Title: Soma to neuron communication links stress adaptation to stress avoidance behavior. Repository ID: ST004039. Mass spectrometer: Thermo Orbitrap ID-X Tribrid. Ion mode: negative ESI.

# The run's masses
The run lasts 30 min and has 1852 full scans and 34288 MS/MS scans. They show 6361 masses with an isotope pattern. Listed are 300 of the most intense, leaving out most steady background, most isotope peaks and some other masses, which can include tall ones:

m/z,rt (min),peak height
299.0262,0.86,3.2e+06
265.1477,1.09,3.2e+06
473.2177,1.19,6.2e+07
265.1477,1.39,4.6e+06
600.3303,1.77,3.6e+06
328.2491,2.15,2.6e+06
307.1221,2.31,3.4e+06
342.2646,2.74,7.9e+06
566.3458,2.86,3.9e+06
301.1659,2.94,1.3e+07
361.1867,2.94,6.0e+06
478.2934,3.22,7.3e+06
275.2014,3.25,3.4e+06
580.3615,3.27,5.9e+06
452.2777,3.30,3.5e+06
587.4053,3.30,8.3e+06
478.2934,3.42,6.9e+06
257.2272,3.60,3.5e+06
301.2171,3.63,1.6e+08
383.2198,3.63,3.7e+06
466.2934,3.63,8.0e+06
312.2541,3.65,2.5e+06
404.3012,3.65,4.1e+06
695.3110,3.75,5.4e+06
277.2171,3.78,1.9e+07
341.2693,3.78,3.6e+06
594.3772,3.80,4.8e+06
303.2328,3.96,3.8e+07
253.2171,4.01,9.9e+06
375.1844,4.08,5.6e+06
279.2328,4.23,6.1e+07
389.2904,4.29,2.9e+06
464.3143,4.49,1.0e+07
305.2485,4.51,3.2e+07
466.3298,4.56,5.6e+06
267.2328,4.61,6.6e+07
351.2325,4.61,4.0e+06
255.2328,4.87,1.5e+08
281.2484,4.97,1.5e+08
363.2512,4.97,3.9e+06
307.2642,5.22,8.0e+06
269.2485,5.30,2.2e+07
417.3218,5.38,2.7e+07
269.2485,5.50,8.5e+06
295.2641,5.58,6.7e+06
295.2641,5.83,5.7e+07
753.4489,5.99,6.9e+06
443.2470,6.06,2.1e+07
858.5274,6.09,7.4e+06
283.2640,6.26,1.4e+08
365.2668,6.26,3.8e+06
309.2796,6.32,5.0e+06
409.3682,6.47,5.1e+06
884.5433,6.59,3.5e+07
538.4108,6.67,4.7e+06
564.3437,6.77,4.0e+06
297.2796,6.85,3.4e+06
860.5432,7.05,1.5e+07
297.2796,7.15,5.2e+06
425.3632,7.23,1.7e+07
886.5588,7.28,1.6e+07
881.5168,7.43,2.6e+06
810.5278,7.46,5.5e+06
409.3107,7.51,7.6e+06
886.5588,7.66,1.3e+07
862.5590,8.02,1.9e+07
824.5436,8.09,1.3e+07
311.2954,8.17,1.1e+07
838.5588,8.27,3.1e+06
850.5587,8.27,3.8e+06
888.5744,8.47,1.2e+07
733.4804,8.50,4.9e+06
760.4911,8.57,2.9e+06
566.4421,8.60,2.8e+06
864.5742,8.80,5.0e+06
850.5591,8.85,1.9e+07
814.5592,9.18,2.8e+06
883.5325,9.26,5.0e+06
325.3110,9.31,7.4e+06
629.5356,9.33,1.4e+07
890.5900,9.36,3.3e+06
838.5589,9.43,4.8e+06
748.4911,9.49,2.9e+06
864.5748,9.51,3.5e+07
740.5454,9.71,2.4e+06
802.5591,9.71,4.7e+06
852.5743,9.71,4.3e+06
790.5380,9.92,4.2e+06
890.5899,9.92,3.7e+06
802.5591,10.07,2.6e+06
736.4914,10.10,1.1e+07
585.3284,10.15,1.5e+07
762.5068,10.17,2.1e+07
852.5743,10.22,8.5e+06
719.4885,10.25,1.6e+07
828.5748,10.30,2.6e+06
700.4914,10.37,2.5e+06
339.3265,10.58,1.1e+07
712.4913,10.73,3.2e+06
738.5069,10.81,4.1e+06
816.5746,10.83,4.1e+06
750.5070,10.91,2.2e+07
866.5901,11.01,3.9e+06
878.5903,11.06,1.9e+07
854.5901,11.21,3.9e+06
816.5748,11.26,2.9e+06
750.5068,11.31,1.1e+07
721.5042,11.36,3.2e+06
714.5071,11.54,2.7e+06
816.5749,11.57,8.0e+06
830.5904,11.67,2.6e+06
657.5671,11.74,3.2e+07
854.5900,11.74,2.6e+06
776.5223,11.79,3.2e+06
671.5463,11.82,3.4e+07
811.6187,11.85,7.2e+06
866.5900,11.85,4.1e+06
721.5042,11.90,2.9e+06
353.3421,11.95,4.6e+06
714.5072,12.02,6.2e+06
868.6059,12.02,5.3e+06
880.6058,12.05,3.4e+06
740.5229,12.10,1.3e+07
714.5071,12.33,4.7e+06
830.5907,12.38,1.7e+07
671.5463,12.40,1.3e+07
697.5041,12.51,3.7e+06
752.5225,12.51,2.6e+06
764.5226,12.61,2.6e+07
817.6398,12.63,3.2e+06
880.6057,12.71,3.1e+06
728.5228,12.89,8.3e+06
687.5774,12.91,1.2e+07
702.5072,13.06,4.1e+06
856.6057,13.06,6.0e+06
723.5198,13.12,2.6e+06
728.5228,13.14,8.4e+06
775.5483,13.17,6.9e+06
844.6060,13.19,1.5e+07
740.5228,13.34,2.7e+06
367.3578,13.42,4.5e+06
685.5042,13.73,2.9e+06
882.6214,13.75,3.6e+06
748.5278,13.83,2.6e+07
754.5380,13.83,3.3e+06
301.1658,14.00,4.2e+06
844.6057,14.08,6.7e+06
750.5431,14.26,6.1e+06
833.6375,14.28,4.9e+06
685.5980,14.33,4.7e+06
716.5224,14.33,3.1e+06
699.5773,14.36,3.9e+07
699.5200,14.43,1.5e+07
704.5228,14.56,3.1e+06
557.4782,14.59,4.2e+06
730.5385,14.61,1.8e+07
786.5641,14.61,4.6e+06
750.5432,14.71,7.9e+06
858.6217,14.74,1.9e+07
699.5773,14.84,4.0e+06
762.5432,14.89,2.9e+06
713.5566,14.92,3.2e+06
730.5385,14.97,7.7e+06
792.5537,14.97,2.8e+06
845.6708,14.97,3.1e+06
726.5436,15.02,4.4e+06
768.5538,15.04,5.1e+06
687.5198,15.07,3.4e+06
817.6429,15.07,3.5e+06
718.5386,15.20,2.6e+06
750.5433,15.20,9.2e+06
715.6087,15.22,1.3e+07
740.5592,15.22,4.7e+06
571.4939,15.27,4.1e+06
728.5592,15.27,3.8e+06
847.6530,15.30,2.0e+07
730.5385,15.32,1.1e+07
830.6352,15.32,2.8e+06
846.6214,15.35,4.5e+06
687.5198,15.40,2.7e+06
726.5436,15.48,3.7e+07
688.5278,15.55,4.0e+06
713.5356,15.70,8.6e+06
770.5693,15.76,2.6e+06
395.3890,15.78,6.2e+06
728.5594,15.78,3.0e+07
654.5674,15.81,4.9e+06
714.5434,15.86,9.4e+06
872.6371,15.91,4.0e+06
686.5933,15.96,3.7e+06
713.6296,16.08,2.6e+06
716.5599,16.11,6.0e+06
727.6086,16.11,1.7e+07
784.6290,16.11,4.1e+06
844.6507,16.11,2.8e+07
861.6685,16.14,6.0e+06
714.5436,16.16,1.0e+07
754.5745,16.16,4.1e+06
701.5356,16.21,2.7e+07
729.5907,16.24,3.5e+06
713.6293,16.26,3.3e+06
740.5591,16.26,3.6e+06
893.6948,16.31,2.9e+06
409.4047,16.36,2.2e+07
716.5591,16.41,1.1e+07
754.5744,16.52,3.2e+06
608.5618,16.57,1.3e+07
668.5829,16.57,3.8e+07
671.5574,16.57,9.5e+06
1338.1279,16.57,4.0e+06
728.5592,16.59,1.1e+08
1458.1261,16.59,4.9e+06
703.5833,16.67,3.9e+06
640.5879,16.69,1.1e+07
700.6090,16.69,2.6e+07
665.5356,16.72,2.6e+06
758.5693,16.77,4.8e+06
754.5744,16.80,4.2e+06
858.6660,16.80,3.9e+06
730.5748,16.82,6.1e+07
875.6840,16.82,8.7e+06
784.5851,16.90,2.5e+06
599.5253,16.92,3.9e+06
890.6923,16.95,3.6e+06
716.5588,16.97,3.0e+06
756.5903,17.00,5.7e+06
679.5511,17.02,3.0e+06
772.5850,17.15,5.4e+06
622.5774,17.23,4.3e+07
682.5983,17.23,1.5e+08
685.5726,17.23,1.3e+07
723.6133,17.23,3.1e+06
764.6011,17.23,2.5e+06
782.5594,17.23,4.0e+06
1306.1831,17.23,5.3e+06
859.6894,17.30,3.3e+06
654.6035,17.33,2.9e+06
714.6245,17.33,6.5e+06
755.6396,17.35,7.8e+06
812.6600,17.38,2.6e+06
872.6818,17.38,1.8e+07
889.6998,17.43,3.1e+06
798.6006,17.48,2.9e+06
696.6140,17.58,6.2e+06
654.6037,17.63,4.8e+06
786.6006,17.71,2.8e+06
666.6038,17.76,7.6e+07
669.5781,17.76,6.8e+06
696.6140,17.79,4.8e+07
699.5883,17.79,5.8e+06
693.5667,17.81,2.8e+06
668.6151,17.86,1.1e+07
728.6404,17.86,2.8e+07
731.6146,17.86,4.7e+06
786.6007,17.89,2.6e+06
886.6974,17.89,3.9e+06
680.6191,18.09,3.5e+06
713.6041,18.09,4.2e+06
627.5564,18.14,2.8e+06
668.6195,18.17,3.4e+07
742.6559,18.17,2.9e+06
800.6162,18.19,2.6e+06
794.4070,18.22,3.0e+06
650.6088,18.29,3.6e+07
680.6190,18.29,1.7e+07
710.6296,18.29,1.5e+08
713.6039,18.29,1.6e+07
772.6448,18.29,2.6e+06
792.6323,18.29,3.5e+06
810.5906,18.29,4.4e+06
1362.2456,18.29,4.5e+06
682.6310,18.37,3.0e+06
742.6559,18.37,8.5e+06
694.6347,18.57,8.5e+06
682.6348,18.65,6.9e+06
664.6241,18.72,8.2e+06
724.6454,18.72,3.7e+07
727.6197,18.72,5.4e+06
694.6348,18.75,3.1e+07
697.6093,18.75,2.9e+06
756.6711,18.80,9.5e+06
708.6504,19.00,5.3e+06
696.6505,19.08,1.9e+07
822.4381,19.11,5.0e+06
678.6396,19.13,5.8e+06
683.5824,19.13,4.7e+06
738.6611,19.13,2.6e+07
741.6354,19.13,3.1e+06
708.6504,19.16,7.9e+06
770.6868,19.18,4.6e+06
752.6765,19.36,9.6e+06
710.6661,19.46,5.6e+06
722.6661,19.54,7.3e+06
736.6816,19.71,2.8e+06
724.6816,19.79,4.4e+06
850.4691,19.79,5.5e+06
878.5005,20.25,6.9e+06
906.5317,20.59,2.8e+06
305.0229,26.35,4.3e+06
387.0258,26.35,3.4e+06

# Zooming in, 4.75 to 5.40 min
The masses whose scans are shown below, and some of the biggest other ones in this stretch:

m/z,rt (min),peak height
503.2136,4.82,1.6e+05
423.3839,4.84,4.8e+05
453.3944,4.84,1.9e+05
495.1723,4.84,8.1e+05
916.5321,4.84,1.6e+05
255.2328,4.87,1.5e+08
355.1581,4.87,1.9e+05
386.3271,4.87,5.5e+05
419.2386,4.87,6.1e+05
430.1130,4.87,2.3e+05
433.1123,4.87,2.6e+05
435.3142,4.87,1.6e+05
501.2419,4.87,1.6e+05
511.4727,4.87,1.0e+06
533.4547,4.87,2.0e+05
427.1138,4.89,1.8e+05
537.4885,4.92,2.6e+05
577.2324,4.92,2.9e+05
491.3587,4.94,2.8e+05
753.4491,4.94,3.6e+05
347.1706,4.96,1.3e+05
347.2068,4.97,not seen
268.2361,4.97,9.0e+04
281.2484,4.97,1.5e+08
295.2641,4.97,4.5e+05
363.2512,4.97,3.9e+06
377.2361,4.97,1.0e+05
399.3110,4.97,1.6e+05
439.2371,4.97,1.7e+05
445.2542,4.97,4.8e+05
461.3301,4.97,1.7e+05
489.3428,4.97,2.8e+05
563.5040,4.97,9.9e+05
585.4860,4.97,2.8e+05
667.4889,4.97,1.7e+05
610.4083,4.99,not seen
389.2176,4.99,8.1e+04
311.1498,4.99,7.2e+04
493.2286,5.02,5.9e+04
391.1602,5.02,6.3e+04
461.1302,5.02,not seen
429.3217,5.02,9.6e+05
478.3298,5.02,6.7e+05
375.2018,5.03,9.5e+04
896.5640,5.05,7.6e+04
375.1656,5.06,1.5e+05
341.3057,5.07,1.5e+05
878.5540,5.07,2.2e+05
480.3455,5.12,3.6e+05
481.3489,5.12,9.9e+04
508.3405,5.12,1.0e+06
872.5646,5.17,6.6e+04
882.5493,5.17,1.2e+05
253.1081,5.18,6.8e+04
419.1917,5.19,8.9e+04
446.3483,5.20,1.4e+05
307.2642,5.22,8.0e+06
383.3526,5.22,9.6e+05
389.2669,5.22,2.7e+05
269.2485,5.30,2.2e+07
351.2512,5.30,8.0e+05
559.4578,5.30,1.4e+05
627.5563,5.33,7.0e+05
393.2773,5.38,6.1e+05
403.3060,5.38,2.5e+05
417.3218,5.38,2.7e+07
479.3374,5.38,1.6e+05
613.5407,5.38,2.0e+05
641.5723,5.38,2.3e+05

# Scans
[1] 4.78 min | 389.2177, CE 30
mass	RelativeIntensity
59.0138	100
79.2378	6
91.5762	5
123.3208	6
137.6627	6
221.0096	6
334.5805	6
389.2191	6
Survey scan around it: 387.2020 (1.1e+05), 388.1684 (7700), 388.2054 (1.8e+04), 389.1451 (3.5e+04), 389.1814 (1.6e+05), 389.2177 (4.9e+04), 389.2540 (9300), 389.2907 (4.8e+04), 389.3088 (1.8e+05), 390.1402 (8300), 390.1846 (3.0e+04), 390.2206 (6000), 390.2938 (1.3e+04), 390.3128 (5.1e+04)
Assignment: The ion is C19H33O8-. This scan alone may not settle the call. Confidence 0.96. The spectrum may be mixed.
Peak formulas, by exact mass:
  59.0138: C2H3O2-
  389.2191: C19H33O8- precursor

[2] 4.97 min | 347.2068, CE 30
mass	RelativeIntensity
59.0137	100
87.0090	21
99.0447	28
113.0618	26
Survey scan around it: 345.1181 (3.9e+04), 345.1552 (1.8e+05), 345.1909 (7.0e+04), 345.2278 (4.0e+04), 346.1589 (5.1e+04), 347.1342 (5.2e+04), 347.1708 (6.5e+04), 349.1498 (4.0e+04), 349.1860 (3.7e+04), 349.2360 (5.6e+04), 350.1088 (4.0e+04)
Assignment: C17H31O7-; most likely C17H32O7 as [M-H]-. No structure assigned. Confidence 0.75.
Candidates for C17H32O7 [M-H]-, with the chance of each:
  17% bhas#18, CC(CCCCCCC(O)CC(=O)O)OC1OC(C)C(O)CC1O
  3% bhos#18, CC1OC(OCCCCCCCCC(O)CC(=O)O)C(O)CC1O
  80% none of these
Peak formulas, by exact mass:
  59.0137: C2H3O2-
  87.0090: C3H3O3-
  99.0447: C5H7O2-

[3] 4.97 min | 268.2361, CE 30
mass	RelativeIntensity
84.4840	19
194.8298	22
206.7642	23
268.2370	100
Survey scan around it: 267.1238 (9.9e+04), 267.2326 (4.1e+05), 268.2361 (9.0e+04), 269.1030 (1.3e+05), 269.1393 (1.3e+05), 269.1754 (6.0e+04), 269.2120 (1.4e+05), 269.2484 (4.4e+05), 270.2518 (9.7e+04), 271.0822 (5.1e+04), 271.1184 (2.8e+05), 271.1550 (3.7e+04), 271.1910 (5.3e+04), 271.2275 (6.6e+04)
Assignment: Ion formula probably C17H31O2-. What was isolated is the M+1 isotope of that ion.

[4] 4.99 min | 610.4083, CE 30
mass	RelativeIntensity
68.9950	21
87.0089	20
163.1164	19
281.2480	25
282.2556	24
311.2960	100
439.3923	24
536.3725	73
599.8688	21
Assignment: Ion formula probably C30H61NO9P-. Confidence 0.78.
Peak formulas, by exact mass:
  87.0089: C3H3O3-
  281.2480: C18H33O2-
  311.2960: C20H39O2-
  536.3725: C27H55NO7P- loss of C3H6O2

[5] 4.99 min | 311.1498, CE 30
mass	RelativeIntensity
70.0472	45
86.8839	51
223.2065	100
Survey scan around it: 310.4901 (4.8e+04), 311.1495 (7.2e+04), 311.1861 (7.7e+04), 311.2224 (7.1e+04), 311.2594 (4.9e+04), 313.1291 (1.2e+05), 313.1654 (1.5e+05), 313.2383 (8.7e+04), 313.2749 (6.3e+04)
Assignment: Ion formula probably C16H23O6-. Another ion of the same compound would help confirm this. The spectrum may be mixed.

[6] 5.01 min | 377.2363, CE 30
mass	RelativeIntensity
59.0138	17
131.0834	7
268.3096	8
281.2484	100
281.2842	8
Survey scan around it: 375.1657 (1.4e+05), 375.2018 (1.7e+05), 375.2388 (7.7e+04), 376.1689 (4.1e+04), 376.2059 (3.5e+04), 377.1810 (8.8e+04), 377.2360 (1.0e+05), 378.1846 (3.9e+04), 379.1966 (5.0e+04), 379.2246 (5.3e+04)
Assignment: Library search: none. Candidate ion formulas, none certain: C19H37O5S- 0.26.

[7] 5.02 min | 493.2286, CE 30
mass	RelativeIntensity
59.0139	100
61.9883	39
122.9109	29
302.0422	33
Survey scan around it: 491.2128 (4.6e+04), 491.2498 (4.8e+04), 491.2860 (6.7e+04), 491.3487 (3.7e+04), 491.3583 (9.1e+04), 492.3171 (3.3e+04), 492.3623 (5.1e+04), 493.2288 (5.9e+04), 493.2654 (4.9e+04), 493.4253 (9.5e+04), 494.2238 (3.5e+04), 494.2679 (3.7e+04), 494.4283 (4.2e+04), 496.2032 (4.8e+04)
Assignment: Ion formula probably C22H37O12-. Another ion of the same compound would help confirm this. The spectrum may be mixed.

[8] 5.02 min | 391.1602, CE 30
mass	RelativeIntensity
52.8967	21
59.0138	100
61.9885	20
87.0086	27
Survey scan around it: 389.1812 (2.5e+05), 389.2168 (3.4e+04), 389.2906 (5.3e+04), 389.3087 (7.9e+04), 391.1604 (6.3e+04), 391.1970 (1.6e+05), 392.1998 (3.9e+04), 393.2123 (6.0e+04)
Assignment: Ion formula probably C17H27O10-. Confidence 0.64. The spectrum may be mixed.
Peak formulas, by exact mass:
  59.0138: C2H3O2-
  87.0086: C3H3O3-

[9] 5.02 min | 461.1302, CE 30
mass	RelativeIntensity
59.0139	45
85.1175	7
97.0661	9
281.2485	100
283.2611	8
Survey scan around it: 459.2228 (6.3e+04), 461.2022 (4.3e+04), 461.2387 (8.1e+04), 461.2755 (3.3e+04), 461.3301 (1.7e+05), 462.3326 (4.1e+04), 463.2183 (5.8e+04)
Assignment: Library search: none. Formula: undetermined.

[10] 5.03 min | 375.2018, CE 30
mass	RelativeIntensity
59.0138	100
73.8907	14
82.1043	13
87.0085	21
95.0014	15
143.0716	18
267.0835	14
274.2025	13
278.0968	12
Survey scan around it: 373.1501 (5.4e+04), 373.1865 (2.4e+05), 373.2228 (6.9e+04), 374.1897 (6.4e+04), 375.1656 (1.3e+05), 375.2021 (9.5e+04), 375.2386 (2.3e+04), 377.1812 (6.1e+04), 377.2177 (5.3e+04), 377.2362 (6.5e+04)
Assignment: Ion formula probably C18H31O8-. This scan alone may not settle the call. Confidence 0.90. The spectrum may be mixed.
Peak formulas, by exact mass:
  59.0138: C2H3O2-
  87.0085: C3H3O3-
  143.0716: C7H11O3-

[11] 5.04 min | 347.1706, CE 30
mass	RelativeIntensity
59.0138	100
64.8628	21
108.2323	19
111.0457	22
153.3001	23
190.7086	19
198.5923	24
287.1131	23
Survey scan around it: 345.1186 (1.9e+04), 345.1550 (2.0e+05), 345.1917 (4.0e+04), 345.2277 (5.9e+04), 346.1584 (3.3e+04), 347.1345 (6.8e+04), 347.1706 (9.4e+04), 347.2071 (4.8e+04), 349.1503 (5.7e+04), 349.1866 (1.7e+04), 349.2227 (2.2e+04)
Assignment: The ion is C16H27O8-. Confidence 0.99. The spectrum may be mixed.
Peak formulas, by exact mass:
  59.0138: C2H3O2-
  111.0457: C6H7O2-
  287.1131: C13H19O7- loss of C3H8O

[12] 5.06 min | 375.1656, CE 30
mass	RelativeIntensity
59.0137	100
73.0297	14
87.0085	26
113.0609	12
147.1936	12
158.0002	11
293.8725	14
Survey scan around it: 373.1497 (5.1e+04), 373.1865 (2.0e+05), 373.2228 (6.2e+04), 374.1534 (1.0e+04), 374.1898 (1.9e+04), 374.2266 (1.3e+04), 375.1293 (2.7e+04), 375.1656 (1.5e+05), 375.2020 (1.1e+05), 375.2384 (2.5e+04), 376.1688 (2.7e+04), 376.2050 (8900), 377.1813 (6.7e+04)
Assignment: Ion formula probably C17H27O9-. Confidence 0.62. The spectrum may be mixed.
Peak formulas, by exact mass:
  59.0137: C2H3O2-
  73.0297: C3H5O2-
  87.0085: C3H3O3-
  113.0609: C6H9O2-

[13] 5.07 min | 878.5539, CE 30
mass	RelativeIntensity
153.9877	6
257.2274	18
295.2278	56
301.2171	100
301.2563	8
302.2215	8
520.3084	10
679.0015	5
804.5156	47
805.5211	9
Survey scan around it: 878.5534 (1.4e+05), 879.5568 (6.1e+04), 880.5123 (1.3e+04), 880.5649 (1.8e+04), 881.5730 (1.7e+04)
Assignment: C48H81NO11P-; most likely C46H78NO9P as [M+CH3COO]-. No structure assigned. Confidence 0.88. Class: Glycerophospholipids.
Peak formulas, by exact mass:
  257.2274: C19H29-
  295.2278: C18H31O3-
  301.2171: C20H29O2-

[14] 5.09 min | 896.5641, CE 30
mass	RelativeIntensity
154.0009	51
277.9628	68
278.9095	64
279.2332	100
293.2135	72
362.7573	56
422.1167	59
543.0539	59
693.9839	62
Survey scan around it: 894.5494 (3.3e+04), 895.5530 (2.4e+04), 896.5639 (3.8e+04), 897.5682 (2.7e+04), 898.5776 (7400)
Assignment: Ion formula probably C48H83NO12P-. This scan alone may not settle the call.

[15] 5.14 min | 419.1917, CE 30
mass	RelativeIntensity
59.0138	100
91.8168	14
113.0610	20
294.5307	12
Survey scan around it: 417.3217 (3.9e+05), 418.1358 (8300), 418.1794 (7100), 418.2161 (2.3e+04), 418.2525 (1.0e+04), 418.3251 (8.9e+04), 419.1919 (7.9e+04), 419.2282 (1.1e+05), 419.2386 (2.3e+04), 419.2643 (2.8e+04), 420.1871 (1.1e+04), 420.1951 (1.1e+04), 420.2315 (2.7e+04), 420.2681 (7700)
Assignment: The ion is C19H31O10-. This scan alone may not settle the call. Confidence 0.95. The spectrum may be mixed.
Peak formulas, by exact mass:
  59.0138: C2H3O2-
  113.0610: C6H9O2-

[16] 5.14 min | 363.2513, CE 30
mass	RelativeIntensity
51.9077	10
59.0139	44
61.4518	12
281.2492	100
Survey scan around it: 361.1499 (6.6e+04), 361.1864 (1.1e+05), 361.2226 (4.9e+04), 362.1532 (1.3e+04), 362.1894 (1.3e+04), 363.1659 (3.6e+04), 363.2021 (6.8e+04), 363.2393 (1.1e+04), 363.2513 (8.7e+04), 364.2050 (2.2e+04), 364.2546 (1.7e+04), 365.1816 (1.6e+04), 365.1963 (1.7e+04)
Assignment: Ion formula probably C20H36NaO4-. Another ion of the same compound would help confirm this. Confidence 0.78. The spectrum may be mixed.
Peak formulas, by exact mass:
  59.0139: C2H3O2-
  281.2492: C18H33O2- loss of C2H3NaO2

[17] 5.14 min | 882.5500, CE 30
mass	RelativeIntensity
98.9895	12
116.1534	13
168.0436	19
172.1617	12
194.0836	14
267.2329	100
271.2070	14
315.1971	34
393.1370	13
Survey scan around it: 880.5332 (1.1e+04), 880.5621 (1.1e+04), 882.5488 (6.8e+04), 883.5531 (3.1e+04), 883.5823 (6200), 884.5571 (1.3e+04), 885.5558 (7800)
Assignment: [M+HCOO]- of C46H80NO10P; a weak lead is CCCCCCC=CCCCCCCCCCC(=O)OCC(COP(=O)([O-])OCC[N+](C)(C)C)OC(=O)CCCC=CCC1C=CC(=O)C1C=CC(O)CCCCC or something close to it. Confidence 0.50.
Peak formulas, by exact mass:
  168.0436: C4H11NO4P-
  267.2329: C17H31O2-
  271.2070: C19H27O-
  315.1971: C20H27O3-
  393.1370: C26H19NO3-•

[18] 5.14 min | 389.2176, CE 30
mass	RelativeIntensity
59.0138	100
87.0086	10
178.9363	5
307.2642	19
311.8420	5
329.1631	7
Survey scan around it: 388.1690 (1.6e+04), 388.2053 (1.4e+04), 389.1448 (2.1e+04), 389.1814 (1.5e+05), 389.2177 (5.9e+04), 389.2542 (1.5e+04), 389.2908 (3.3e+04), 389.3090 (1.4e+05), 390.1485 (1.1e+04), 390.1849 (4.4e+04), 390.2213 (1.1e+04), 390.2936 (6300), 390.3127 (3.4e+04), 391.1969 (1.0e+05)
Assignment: The ion is C19H33O8-. This scan alone may not settle the call. Confidence 0.98. The spectrum may be mixed.
Peak formulas, by exact mass:
  59.0138: C2H3O2-
  87.0086: C3H3O3-

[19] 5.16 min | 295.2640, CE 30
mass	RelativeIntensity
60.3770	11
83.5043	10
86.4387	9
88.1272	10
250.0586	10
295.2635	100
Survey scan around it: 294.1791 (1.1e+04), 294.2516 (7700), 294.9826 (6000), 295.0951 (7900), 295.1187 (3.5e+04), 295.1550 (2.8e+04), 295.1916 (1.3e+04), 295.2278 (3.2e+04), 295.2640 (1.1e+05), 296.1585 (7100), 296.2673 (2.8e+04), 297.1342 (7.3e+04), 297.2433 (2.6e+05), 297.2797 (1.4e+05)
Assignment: Ion formula probably C19H35O2-. This scan alone may not settle the call. The spectrum may be mixed.

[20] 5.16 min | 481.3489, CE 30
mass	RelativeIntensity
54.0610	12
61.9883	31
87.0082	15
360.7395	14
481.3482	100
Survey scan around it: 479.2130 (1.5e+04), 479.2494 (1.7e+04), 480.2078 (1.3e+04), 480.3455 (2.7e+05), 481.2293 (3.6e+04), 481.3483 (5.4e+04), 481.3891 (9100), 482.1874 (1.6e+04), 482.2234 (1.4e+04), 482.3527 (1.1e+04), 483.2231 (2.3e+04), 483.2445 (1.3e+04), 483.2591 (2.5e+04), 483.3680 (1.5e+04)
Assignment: Ion formula probably C24H51NO6P-. What was isolated is the M+1 isotope of that ion. Confidence 0.87.

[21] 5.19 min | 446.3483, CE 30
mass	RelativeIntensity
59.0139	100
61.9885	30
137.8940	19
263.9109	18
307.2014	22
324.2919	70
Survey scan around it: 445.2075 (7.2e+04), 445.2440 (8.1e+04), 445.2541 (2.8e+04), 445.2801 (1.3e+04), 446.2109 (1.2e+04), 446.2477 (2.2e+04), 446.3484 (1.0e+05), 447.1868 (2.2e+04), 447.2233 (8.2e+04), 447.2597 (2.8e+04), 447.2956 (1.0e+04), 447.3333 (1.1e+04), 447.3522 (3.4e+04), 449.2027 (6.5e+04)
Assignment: Ion formula probably C24H48NO6-. This scan alone may not settle the call. Confidence 0.89.
Peak formulas, by exact mass:
  59.0139: C2H3O2-

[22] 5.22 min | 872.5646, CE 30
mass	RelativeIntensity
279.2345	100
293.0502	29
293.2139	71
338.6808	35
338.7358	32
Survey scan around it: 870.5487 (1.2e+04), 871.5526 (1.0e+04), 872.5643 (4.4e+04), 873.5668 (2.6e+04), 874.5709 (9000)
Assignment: Ion formula probably C46H83NO12P-.

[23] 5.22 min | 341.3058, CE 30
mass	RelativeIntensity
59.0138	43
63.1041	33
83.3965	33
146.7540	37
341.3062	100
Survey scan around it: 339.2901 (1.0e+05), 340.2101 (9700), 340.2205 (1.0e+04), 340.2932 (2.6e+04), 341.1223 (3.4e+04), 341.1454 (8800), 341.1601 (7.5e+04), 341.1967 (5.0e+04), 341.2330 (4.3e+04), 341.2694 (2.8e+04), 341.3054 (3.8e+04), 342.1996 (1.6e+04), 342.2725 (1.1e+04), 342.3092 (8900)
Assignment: The ion is C21H41O3-. This scan alone may not settle the call. The spectrum may be mixed.

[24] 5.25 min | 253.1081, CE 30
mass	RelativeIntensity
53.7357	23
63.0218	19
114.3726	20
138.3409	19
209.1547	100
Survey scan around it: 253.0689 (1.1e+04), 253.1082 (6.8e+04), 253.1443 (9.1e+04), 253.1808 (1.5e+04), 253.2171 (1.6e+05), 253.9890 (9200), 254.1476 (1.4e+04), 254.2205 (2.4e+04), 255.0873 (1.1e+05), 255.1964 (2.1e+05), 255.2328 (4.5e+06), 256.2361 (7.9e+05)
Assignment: Ion formula probably C13H17O5-. Another ion of the same compound would help confirm this. The spectrum may be mixed.

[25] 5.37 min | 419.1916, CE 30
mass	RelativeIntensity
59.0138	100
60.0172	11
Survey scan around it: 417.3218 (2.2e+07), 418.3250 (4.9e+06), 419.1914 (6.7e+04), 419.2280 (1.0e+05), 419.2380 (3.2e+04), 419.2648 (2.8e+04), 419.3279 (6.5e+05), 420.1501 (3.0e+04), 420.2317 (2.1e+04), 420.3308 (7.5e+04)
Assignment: Ion formula probably C19H31O10-. Confidence 0.66. The spectrum may be mixed.
Peak formulas, by exact mass:
  59.0138: C2H3O2-

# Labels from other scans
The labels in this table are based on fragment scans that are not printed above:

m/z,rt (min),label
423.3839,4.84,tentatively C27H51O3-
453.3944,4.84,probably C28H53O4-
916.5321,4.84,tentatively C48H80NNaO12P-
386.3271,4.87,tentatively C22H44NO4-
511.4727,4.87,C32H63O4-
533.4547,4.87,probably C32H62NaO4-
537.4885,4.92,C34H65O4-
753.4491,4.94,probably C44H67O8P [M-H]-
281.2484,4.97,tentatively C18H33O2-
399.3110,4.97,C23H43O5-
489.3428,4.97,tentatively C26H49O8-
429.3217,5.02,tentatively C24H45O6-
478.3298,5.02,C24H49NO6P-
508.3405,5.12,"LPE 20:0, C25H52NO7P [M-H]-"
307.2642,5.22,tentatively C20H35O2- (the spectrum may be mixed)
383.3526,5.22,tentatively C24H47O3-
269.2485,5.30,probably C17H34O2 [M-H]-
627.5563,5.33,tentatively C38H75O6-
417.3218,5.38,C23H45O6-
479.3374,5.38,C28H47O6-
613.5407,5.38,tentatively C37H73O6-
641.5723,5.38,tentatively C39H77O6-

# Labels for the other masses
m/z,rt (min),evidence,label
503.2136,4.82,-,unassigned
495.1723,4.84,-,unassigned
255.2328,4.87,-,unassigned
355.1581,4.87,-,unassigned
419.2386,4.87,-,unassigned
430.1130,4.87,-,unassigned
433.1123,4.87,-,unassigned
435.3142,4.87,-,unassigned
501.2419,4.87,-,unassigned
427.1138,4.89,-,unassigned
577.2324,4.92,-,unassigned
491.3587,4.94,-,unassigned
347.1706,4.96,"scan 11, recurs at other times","C16H27O8- (the spectrum may be mixed) (perhaps background, or a peak's tail)"
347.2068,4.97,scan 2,"probably C17H32O7 [M-H]- (not in the survey scan, so doubtful)"
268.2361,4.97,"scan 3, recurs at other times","perhaps an isotope peak of C17H31O2- (perhaps background, or a peak's tail)"
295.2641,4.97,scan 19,tentatively C19H35O2- (the spectrum may be mixed)
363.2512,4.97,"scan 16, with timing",probably [M-H+CH3COONa]- of the molecule that gives 281.2484 (tentatively C18H34O2)
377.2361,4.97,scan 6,unassigned
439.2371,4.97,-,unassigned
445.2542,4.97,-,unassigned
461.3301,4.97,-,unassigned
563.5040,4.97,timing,probably [2M-H]- of the molecule that gives 281.2484 (tentatively C18H34O2)
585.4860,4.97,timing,probably [2M+Na-2H]- of the molecule that gives 281.2484 (tentatively C18H34O2)
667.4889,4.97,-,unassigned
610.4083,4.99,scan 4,"tentatively C30H61NO9P- (not in the survey scan, so doubtful)"
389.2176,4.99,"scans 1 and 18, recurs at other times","probably C19H33O8- (the spectrum may be mixed) (perhaps background, or a peak's tail)"
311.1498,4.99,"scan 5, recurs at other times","tentatively C16H23O6- (the spectrum may be mixed) (perhaps background, or a peak's tail)"
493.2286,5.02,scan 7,tentatively C22H37O12- (the spectrum may be mixed)
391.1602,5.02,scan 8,tentatively C17H27O10- (the spectrum may be mixed)
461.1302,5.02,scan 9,unassigned
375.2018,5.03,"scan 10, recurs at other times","tentatively C18H31O8- (the spectrum may be mixed) (perhaps background, or a peak's tail)"
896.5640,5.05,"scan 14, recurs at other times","tentatively C48H83NO12P- (perhaps background, or a peak's tail)"
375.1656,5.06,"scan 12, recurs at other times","tentatively C17H27O9- (the spectrum may be mixed) (perhaps background, or a peak's tail)"
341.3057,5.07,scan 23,probably C21H41O3- (the spectrum may be mixed)
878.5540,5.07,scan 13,probably C46H78NO9P [M+CH3COO]-
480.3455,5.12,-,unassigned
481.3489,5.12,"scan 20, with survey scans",probably an isotope peak of 480.3455
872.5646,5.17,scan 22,tentatively C46H83NO12P-
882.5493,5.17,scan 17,"tentatively CCCCCCC=CCCCCCCCCCC(=O)OCC(COP(=O)([O-])OCC[N+](C)(C)C)OC(=O)CCCC=CCC1C=CC(=O)C1C=CC(O)CCCCC or an isomer, C46H80NO10P [M+HCOO]-"
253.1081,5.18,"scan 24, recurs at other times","tentatively C13H17O5- (the spectrum may be mixed) (perhaps background, or a peak's tail)"
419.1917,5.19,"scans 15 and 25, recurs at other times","probably C19H31O10- (the spectrum may be mixed) (perhaps background, or a peak's tail)"
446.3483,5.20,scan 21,tentatively C24H48NO6-
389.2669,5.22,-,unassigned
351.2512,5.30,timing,probably [M-H+CH3COONa]- of the molecule that gives 269.2485 (C17H34O2)
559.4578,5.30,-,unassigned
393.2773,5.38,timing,probably [M+Cl]- of the molecule that gives 417.3218 (C21H42O4)
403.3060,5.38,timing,probably [M+HCOO]- of the molecule that gives 417.3218 (C21H42O4)

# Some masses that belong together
- At 4.97 min, 4 masses probably come from one molecule, C18H34O2: 281.2484 [M-H]-, 363.2512 [M-H+CH3COONa]-, 563.5040 [2M-H]- and 585.4860 [2M+Na-2H]-.
- At 5.30 min, 2 masses probably come from one molecule, C17H34O2: 269.2485 [M-H]- and 351.2512 [M-H+CH3COONa]-.
- At 5.38 min, 3 masses probably come from one molecule, C21H42O4: 417.3218 [M+CH3COO]-, 403.3060 [M+HCOO]- and 393.2773 [M+Cl]-.